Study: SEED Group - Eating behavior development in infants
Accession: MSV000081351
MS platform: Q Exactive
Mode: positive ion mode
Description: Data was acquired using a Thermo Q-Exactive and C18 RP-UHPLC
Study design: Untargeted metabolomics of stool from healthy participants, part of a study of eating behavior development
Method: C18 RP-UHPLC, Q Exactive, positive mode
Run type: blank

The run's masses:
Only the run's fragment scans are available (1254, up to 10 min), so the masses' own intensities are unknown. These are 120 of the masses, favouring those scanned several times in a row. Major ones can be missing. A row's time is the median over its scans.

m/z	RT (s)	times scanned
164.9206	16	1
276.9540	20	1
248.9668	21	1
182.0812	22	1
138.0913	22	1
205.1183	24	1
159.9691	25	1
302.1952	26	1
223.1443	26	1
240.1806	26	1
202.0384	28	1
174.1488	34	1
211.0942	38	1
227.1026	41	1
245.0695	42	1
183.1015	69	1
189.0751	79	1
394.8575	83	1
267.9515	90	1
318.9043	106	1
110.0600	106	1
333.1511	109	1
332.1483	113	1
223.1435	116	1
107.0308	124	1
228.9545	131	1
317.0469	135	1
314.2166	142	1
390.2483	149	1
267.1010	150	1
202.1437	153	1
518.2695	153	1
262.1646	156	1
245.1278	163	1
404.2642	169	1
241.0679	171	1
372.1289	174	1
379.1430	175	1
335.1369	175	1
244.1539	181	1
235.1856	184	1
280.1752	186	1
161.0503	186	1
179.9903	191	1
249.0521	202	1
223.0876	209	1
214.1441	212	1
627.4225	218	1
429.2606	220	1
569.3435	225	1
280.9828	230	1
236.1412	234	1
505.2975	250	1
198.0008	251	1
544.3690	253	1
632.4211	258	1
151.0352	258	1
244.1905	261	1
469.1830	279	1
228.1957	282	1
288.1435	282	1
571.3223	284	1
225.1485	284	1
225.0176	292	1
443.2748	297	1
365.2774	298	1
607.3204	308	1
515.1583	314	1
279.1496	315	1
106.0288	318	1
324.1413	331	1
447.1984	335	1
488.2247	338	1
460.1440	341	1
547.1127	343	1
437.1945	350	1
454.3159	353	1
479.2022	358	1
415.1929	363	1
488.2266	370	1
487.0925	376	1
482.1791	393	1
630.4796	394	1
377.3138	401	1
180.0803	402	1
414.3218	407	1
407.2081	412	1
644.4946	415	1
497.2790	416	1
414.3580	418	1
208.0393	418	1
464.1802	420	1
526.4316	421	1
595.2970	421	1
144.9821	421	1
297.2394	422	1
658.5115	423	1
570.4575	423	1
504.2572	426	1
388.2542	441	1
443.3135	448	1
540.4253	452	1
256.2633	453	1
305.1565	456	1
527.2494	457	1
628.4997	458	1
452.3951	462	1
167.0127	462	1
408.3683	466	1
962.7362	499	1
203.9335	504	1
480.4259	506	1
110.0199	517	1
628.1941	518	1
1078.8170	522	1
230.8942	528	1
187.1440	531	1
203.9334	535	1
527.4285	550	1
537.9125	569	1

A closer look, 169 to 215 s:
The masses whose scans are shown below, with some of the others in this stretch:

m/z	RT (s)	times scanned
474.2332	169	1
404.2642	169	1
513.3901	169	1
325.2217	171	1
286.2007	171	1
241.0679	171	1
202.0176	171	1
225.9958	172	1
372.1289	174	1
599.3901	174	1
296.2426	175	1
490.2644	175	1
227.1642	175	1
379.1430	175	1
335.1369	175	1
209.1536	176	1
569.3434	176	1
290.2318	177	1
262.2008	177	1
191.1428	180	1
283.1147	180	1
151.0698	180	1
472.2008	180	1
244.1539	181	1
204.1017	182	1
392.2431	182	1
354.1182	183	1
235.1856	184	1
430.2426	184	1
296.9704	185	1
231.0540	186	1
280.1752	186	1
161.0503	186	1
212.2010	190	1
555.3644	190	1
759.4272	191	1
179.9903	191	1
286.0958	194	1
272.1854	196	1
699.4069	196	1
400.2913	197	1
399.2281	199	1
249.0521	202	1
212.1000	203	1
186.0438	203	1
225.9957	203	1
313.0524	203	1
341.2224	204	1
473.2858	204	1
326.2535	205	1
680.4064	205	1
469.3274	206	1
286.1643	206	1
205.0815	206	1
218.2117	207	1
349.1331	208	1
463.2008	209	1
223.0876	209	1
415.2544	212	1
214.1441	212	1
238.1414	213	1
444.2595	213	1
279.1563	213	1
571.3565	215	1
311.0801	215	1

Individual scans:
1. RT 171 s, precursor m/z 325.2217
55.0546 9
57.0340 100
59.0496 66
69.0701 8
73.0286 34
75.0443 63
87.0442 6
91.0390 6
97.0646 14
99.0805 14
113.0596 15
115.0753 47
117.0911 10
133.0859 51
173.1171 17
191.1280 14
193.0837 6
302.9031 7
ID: C15H33O7+; most likely C15H32O7 as [M+H]+. No structure assigned. Confidence 0.95.
Structure candidates for C15H32O7 [M+H]+, most likely first: CC(O)COCC(COCC(C)OCC(C)O)OCC(C)O 0.12; CC(O)COC(C)COCC(O)COC(C)COC(C)CO 0.05; none of these 0.83
Peaks: 191.1280 C9H19O4+; 173.1171 C9H17O3+; 133.0859 C6H13O3+; 117.0911 C6H13O2+; 115.0753 C6H11O2+; 113.0596 C6H9O2+; 99.0805 C6H11O+; 97.0646 C6H9O+; 91.0390 C3H7O3+; 87.0442 C4H7O2+; 75.0443 C3H7O2+; 73.0286 C3H5O2+; 69.0701 C5H9+; 59.0496 C3H7O+; 57.0340 C3H5O+; 55.0546 C4H7+

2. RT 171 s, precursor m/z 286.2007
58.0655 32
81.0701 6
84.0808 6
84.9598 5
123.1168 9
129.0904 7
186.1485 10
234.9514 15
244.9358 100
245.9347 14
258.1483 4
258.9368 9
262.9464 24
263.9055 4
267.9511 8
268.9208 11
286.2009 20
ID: Tentative composition C15H28NO4+. A better scan would help confirm this. Much of the strong signal is not assigned to this ion.

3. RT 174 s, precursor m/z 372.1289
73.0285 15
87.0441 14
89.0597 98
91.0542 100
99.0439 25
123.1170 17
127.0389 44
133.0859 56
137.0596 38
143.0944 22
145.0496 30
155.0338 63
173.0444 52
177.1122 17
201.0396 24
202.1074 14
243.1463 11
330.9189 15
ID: Ion formula C16H22NO9+; adduct and structure open. Confidence 0.96.
Peaks: 202.1074 C9H16NO4+; 201.0396 C8H9O6+; 177.1122 C8H17O4+; 173.0444 C7H9O5+; 155.0338 C7H7O4+; 145.0496 C6H9O4+; 137.0596 C8H9O2+; 133.0859 C6H13O3+; 127.0389 C6H7O3+; 123.1170 C9H15+; 99.0439 C5H7O2+; 91.0542 C7H7+; 89.0597 C4H9O2+; 87.0441 C4H7O2+; 73.0285 C3H5O2+

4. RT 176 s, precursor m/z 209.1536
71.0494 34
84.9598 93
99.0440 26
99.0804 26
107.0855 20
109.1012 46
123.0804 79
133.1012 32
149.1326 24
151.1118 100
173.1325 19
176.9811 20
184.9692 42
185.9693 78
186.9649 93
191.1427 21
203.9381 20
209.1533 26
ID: C13H21O2+; most likely C13H20O2 as [M+H]+. No structure assigned. Confidence 0.94.
Structure candidates for C13H20O2 [M+H]+, most likely first: CC(=O)C=CC12OC1(C)CCCC2(C)C 0.10; CC(=O)C=CC1C(C)=CC(O)CC1(C)C 0.05; none of these 0.85
Peaks: 209.1533 precursor; 191.1427 C13H19O+; 173.1325 C13H17+; 151.1118 C10H15O+; 149.1326 C11H17+; 133.1012 C10H13+; 123.0804 C8H11O+; 109.1012 C8H13+; 107.0855 C8H11+; 99.0804 C6H11O+; 99.0440 C5H7O2+; 71.0494 C4H7O+

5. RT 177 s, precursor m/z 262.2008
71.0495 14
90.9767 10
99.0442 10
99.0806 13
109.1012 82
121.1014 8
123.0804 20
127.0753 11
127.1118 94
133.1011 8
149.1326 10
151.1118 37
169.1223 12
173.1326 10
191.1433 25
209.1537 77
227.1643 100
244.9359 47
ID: C13H28NO4+; most likely C13H24O4 as [M+NH4]+. No structure assigned. Confidence 0.98.
Structure candidates for C13H24O4 [M+NH4]+, most likely first: CC(=O)CCC(O)C1(C)CCC(C(C)(C)O)O1 0.11; none of these 0.89
Peaks: 227.1643 C13H23O3+; 209.1537 C13H21O2+; 191.1433 C13H19O+; 173.1326 C13H17+; 169.1223 C10H17O2+; 151.1118 C10H15O+; 149.1326 C11H17+; 133.1011 C10H13+; 127.1118 C8H15O+; 127.0753 C7H11O2+; 123.0804 C8H11O+; 121.1014 C9H13+; 109.1012 C8H13+; 99.0806 C6H11O+; 99.0442 C5H7O2+; 71.0495 C4H7O+

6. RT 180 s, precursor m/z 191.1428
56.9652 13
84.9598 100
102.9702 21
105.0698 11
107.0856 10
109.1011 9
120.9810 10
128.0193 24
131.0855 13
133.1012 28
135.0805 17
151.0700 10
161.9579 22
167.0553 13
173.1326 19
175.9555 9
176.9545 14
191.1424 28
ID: Appears at about the same time as scan 4, and together they fit one molecule, C13H20O2, as [M+H]+ there and [M+H-H2O]+ here. That would make the ion C13H19O+.

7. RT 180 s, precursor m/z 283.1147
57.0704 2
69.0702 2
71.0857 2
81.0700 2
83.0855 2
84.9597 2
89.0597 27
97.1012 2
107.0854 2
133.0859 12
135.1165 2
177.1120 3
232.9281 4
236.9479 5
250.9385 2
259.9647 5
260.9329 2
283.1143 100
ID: C12H20NaO6+; most likely C12H20O6 as [M+Na]+. No structure assigned. Confidence 0.80.
Peaks: 283.1143 precursor; 177.1120 C8H17O4+; 135.1165 C10H15+; 133.0859 C6H13O3+; 107.0854 C8H11+; 97.1012 C7H13+; 89.0597 C4H9O2+; 83.0855 C6H11+; 81.0700 C6H9+; 71.0857 C5H11+; 69.0702 C5H9+; 57.0704 C4H9+

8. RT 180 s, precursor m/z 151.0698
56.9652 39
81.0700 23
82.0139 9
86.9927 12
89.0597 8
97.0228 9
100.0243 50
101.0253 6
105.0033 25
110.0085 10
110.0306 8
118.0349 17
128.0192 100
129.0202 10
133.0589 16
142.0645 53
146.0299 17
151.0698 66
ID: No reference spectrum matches. No formula scored well. Losses from the precursor: H2O to 133.0589.

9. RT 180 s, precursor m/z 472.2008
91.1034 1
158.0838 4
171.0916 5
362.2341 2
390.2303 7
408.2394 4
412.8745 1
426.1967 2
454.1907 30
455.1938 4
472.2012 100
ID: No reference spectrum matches. Tentative formulas, best first: C23H30N5O4S+ 0.23. Losses from the precursor: H2O to 454.1907. Fragments with one fitting formula: 171.0916 C11H11N2+.

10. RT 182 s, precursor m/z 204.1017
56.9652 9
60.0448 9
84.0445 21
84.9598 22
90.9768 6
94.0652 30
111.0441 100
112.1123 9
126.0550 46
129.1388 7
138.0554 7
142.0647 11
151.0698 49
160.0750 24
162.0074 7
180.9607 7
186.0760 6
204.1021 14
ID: C12H14NO2+; most likely C12H13NO2 as [M+H]+. No structure assigned. Confidence 0.81.
Structure candidates for C12H13NO2 [M+H]+, most likely first: 3-[(phenylamino)methylidene]pentane-2,4-dione, CC(=O)C(=CNc1ccccc1)C(C)=O 0.14; none of these 0.86
Peaks: 204.1021 precursor; 160.0750 C10H10NO+; 142.0647 C10H8N+; 138.0554 C7H8NO2+; 126.0550 C6H8NO2+; 111.0441 C6H7O2+; 94.0652 C6H8N+; 84.0445 C4H6NO+; 60.0448 C2H6NO+

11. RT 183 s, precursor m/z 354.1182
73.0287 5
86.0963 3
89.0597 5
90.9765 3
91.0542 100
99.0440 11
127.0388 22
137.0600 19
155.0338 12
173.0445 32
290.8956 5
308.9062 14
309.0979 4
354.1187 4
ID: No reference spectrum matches. Tentative formulas, best first: C16H20NO8+ 0.89. Assuming C16H20NO8+: assigned ions: 173.0445 C7H9O5+, 155.0338 C7H7O4+, 137.0600 C8H9O2+, 127.0388 C6H7O3+, 99.0440 C5H7O2+, 91.0542 C7H7+, 89.0597 C4H9O2+, 73.0287 C3H5O2+.

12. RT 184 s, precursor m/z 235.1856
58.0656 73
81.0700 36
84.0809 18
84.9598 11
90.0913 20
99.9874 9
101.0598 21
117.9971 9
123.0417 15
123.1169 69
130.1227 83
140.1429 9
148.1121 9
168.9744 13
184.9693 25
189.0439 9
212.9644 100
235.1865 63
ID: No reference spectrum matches. No formula scored well. Fragments with one fitting formula: 130.1227 C7H16NO+, 90.0913 C4H12NO+, 58.0656 C3H8N+.

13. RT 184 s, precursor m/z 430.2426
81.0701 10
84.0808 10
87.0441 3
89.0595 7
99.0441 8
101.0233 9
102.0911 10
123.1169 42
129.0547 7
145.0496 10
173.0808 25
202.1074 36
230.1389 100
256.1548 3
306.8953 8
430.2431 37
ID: C21H36NO8+; most likely C21H35NO8 as [M+H]+. No structure assigned. Confidence 0.92.
Structure candidates for C21H35NO8 [M+H]+, most likely first: CCOC(=O)CCC(=O)OCCN1C(C)(C)CC(OC(=O)CCC(=O)O)CC1(C)C (in silico) 0.20; none of these 0.80
Peaks: 430.2431 precursor; 230.1389 C11H20NO4+; 202.1074 C9H16NO4+; 173.0808 C8H13O4+; 145.0496 C6H9O4+; 129.0547 C6H9O3+; 123.1169 C9H15+; 102.0911 C5H12NO+; 101.0233 C4H5O3+; 99.0441 C5H7O2+; 89.0595 C4H9O2+; 84.0808 C5H10N+; 81.0701 C6H9+

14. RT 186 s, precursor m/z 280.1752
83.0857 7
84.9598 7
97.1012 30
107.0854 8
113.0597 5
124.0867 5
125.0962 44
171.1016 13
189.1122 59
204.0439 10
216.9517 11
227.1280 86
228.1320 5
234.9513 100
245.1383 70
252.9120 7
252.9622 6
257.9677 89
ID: Ion formula C12H26NO6+; adduct and structure open. Confidence 0.95.
Peaks: 245.1383 C12H21O5+; 227.1280 C12H19O4+; 189.1122 C9H17O4+; 171.1016 C9H15O3+; 125.0962 C8H13O+; 113.0597 C6H9O2+; 107.0854 C8H11+; 97.1012 C7H13+; 83.0857 C6H11+

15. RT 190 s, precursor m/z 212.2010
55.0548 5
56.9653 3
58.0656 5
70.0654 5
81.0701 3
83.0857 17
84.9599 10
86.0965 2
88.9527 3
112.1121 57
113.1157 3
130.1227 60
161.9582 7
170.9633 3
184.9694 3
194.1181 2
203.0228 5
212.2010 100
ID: C13H26NO+; most likely C13H25NO as [M+H]+. No structure assigned. Confidence 0.93.
Structure candidates for C13H25NO [M+H]+, most likely first: N-cyclohexyl-N-methylcyclohexanamine oxide, C[N+]([O-])(C1CCCCC1)C1CCCCC1 (in silico) 0.09; 2-[cyclohexyl(methyl)amino]cyclohexan-1-ol, CN(C1CCCCC1)C1CCCCC1O 0.07; none of these 0.84
Peaks: 212.2010 precursor; 130.1227 C7H16NO+; 112.1121 C7H14N+; 86.0965 C5H12N+; 83.0857 C6H11+; 81.0701 C6H9+; 70.0654 C4H8N+; 58.0656 C3H8N+; 55.0548 C4H7+

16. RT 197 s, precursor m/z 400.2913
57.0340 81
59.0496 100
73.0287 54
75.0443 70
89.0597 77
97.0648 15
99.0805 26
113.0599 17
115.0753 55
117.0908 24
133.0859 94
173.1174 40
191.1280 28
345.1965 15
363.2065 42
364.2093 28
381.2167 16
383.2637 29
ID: C18H42NO8+; most likely C18H38O8 as [M+NH4]+. No structure assigned. Confidence 0.95. Likely class: Organooxygen compounds.
Peaks: 383.2637 C18H39O8+; 191.1280 C9H19O4+; 173.1174 C9H17O3+; 133.0859 C6H13O3+; 117.0908 C6H13O2+; 115.0753 C6H11O2+; 113.0599 C6H9O2+; 99.0805 C6H11O+; 97.0648 C6H9O+; 89.0597 C4H9O2+; 75.0443 C3H7O2+; 73.0287 C3H5O2+; 59.0496 C3H7O+; 57.0340 C3H5O+

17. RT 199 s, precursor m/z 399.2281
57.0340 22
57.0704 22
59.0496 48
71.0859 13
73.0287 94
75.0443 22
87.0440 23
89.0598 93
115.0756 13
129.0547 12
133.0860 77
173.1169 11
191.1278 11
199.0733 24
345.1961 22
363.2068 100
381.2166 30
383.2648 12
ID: C23H31N2O4+; most likely C23H30N2O4 as [M+H]+. No structure assigned. Confidence 0.84.
Peaks: 381.2166 C23H29N2O3+; 363.2068 C23H27N2O2+; 345.1961 C23H25N2O+; 191.1278 C9H19O4+; 173.1169 C9H17O3+; 129.0547 C6H9O3+; 115.0756 C6H11O2+; 87.0440 C4H7O2+; 75.0443 C3H7O2+; 73.0287 C3H5O2+; 71.0859 C5H11+; 59.0496 C3H7O+; 57.0704 C4H9+; 57.0340 C3H5O+

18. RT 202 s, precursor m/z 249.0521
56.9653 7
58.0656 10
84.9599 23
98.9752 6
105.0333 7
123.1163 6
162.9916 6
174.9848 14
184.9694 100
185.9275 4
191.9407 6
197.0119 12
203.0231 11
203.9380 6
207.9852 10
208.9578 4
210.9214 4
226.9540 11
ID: Tentative composition C14H10NaO3+. Much of the strong signal is not assigned to this ion.

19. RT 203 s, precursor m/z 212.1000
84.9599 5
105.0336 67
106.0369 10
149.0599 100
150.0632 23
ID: Likely 2-(2-Hydroxyethoxy)ethyl benzoate, O=C(OCCOCCO)c1ccccc1 (C11H14O4, [M+H]+). Confidence 0.71. Likely class: Benzene and substituted derivatives. The selected precursor is its M+1 isotope peak.

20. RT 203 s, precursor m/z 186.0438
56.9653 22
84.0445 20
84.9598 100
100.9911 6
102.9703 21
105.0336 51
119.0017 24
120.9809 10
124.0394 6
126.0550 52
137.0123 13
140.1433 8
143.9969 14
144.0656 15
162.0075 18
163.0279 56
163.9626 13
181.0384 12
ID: Reads as calcium adduct ion (CaC6H12NO3+). Confidence 0.64.

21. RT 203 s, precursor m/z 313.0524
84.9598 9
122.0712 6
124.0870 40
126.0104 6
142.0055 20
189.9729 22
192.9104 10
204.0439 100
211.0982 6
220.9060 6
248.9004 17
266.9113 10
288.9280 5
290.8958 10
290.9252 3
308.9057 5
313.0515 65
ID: Tentative composition C12H14ClN4O2S+. Confidence 0.61.
Peaks: 313.0515 precursor; 211.0982 C12H11N4+; 204.0439 C11H9ClN2+•; 189.9729 C6H5ClNO2S+; 142.0055 C6H5ClNO+; 126.0104 C6H5ClN+; 124.0870 C6H10N3+; 122.0712 C6H8N3+

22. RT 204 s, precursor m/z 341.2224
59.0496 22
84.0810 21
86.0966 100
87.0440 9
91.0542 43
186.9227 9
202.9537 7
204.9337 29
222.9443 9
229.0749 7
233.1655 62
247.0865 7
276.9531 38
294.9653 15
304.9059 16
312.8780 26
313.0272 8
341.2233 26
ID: C21H29N2O2+; most likely C21H28N2O2 as [M+H]+. No structure assigned. Confidence 0.92.
Peaks: 341.2233 precursor; 233.1655 C14H21N2O+; 91.0542 C7H7+; 87.0440 C4H7O2+; 86.0966 C5H12N+; 84.0810 C5H10N+; 59.0496 C3H7O+

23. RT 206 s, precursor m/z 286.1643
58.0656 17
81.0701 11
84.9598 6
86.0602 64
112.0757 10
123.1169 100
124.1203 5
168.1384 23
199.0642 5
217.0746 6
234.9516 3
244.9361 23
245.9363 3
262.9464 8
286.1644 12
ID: C14H24NO5+; most likely C14H23NO5 as [M+H]+. No structure assigned. Confidence 0.94.
Structure candidates for C14H23NO5 [M+H]+, most likely first: CC1(C)CC(OC(=O)CCC(=O)O)CC(C)(C)N1C=O (in silico) 0.21; none of these 0.79
Peaks: 286.1644 precursor; 168.1384 C10H18NO+; 123.1169 C9H15+; 112.0757 C6H10NO+; 86.0602 C4H8NO+; 81.0701 C6H9+; 58.0656 C3H8N+

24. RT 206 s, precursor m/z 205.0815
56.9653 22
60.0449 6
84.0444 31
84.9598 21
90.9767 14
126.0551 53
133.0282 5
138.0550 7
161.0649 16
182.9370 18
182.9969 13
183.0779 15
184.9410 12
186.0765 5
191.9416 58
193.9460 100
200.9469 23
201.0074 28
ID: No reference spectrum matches. No formula scored well. Fragments with one fitting formula: 138.0550 C7H8NO2+, 126.0551 C6H8NO2+, 84.0444 C4H6NO+, 60.0449 C2H6NO+. Commonly read as 84.0444 (glutamate or glutamine fragment), though other structures fit.

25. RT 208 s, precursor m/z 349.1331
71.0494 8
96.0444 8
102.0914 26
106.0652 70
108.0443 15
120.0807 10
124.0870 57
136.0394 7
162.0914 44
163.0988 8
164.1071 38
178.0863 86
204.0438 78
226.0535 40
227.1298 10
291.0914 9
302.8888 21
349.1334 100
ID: Tentatively Cc1cc(C)nc(NS(=O)(=O)c2ccc(NC(=O)C(C)C)cc2)n1 or a related isomer (C16H20N4O3S, [M+H]+). Confidence 0.51. Likely class: Benzene and substituted derivatives.
Peaks: 349.1334 precursor; 291.0914 C13H15N4O2S+; 227.1298 C13H15N4+; 226.0535 C10H12NO3S+; 178.0863 C10H12NO2+; 164.1071 C10H14NO+; 163.0988 C8H11N4+; 162.0914 C10H12NO+; 136.0394 C7H6NO2+; 124.0870 C6H10N3+; 120.0807 C8H10N+; 108.0443 C6H6NO+; 106.0652 C7H8N+; 102.0914 C5H12NO+; 96.0444 C5H6NO+; 71.0494 C4H7O+

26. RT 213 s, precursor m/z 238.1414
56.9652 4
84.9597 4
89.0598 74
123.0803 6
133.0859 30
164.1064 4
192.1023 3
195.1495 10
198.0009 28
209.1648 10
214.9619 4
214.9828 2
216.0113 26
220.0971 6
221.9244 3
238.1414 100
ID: C11H21NNaO3+; most likely C11H21NO3 as [M+Na]+. No structure assigned. Another ion of the same compound would help confirm this. Confidence 0.90.
Peaks: 238.1414 precursor; 164.1064 C10H14NO+; 123.0803 C8H11O+

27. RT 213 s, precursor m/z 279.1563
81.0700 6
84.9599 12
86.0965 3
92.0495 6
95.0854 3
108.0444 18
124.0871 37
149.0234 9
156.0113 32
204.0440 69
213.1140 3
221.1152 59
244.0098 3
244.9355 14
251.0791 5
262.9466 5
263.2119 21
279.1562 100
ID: Tentative composition C11H23N2O6+. The call may need more than this one scan.

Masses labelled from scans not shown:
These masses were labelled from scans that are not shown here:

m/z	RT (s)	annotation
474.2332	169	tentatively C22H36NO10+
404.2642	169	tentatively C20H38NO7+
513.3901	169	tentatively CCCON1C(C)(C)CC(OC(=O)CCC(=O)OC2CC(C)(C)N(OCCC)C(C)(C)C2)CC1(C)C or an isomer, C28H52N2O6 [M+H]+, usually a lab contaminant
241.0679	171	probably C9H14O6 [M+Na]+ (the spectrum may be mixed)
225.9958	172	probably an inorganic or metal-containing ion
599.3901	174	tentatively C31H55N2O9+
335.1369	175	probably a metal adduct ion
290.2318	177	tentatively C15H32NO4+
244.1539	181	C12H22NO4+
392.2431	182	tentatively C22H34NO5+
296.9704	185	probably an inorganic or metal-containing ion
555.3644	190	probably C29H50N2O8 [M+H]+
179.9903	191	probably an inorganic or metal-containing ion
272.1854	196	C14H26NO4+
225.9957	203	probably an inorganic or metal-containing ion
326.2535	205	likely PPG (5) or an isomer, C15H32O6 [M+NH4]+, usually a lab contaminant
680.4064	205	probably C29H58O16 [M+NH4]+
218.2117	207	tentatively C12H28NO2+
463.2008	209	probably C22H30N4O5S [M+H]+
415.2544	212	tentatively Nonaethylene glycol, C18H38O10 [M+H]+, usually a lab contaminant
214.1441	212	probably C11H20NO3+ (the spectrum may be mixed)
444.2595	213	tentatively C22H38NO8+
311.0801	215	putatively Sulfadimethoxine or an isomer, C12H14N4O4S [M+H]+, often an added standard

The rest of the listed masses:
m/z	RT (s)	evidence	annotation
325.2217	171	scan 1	probably C15H32O7 [M+H]+
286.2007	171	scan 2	tentatively C15H28NO4+ (the spectrum may be mixed)
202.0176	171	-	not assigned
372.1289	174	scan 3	C16H22NO9+
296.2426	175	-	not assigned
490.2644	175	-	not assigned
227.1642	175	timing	probably [M+H-H2O]+ of the molecule that gives 262.2008 (C13H24O4)
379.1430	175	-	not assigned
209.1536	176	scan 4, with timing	probably [M+H-2H2O]+ of the molecule that gives 262.2008 (C13H24O4)
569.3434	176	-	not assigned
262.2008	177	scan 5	probably C13H24O4 [M+NH4]+
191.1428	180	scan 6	probably C13H19O+ (the spectrum may be mixed)
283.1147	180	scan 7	probably C12H20O6 [M+Na]+
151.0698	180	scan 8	not assigned
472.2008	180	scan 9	not assigned
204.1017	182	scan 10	probably C12H13NO2 [M+H]+
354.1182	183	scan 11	not assigned
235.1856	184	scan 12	not assigned
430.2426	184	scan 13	probably C21H35NO8 [M+H]+
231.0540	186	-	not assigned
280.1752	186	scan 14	C12H26NO6+
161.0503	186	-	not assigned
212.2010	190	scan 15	probably C13H25NO [M+H]+
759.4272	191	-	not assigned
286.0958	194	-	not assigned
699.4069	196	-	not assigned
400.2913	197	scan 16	probably C18H38O8 [M+NH4]+
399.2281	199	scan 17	probably C23H30N2O4 [M+H]+
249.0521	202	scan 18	tentatively C14H10NaO3+ (the spectrum may be mixed)
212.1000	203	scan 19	perhaps an isotope peak of C11H15O4+
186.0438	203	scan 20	probably a calcium adduct ion
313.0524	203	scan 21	tentatively C12H14ClN4O2S+
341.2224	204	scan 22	probably C21H28N2O2 [M+H]+
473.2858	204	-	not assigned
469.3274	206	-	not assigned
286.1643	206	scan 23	probably C14H23NO5 [M+H]+
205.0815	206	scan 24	not assigned
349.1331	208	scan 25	tentatively Cc1cc(C)nc(NS(=O)(=O)c2ccc(NC(=O)C(C)C)cc2)n1 or an isomer, C16H20N4O3S [M+H]+
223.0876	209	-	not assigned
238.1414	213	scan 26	probably C11H21NO3 [M+Na]+
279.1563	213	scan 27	tentatively C11H23N2O6+
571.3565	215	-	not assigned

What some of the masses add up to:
- At 177 s, 3 masses probably come from one molecule, C13H24O4: 262.2008 [M+NH4]+, 227.1642 [M+H-H2O]+ and 209.1536 [M+H-2H2O]+.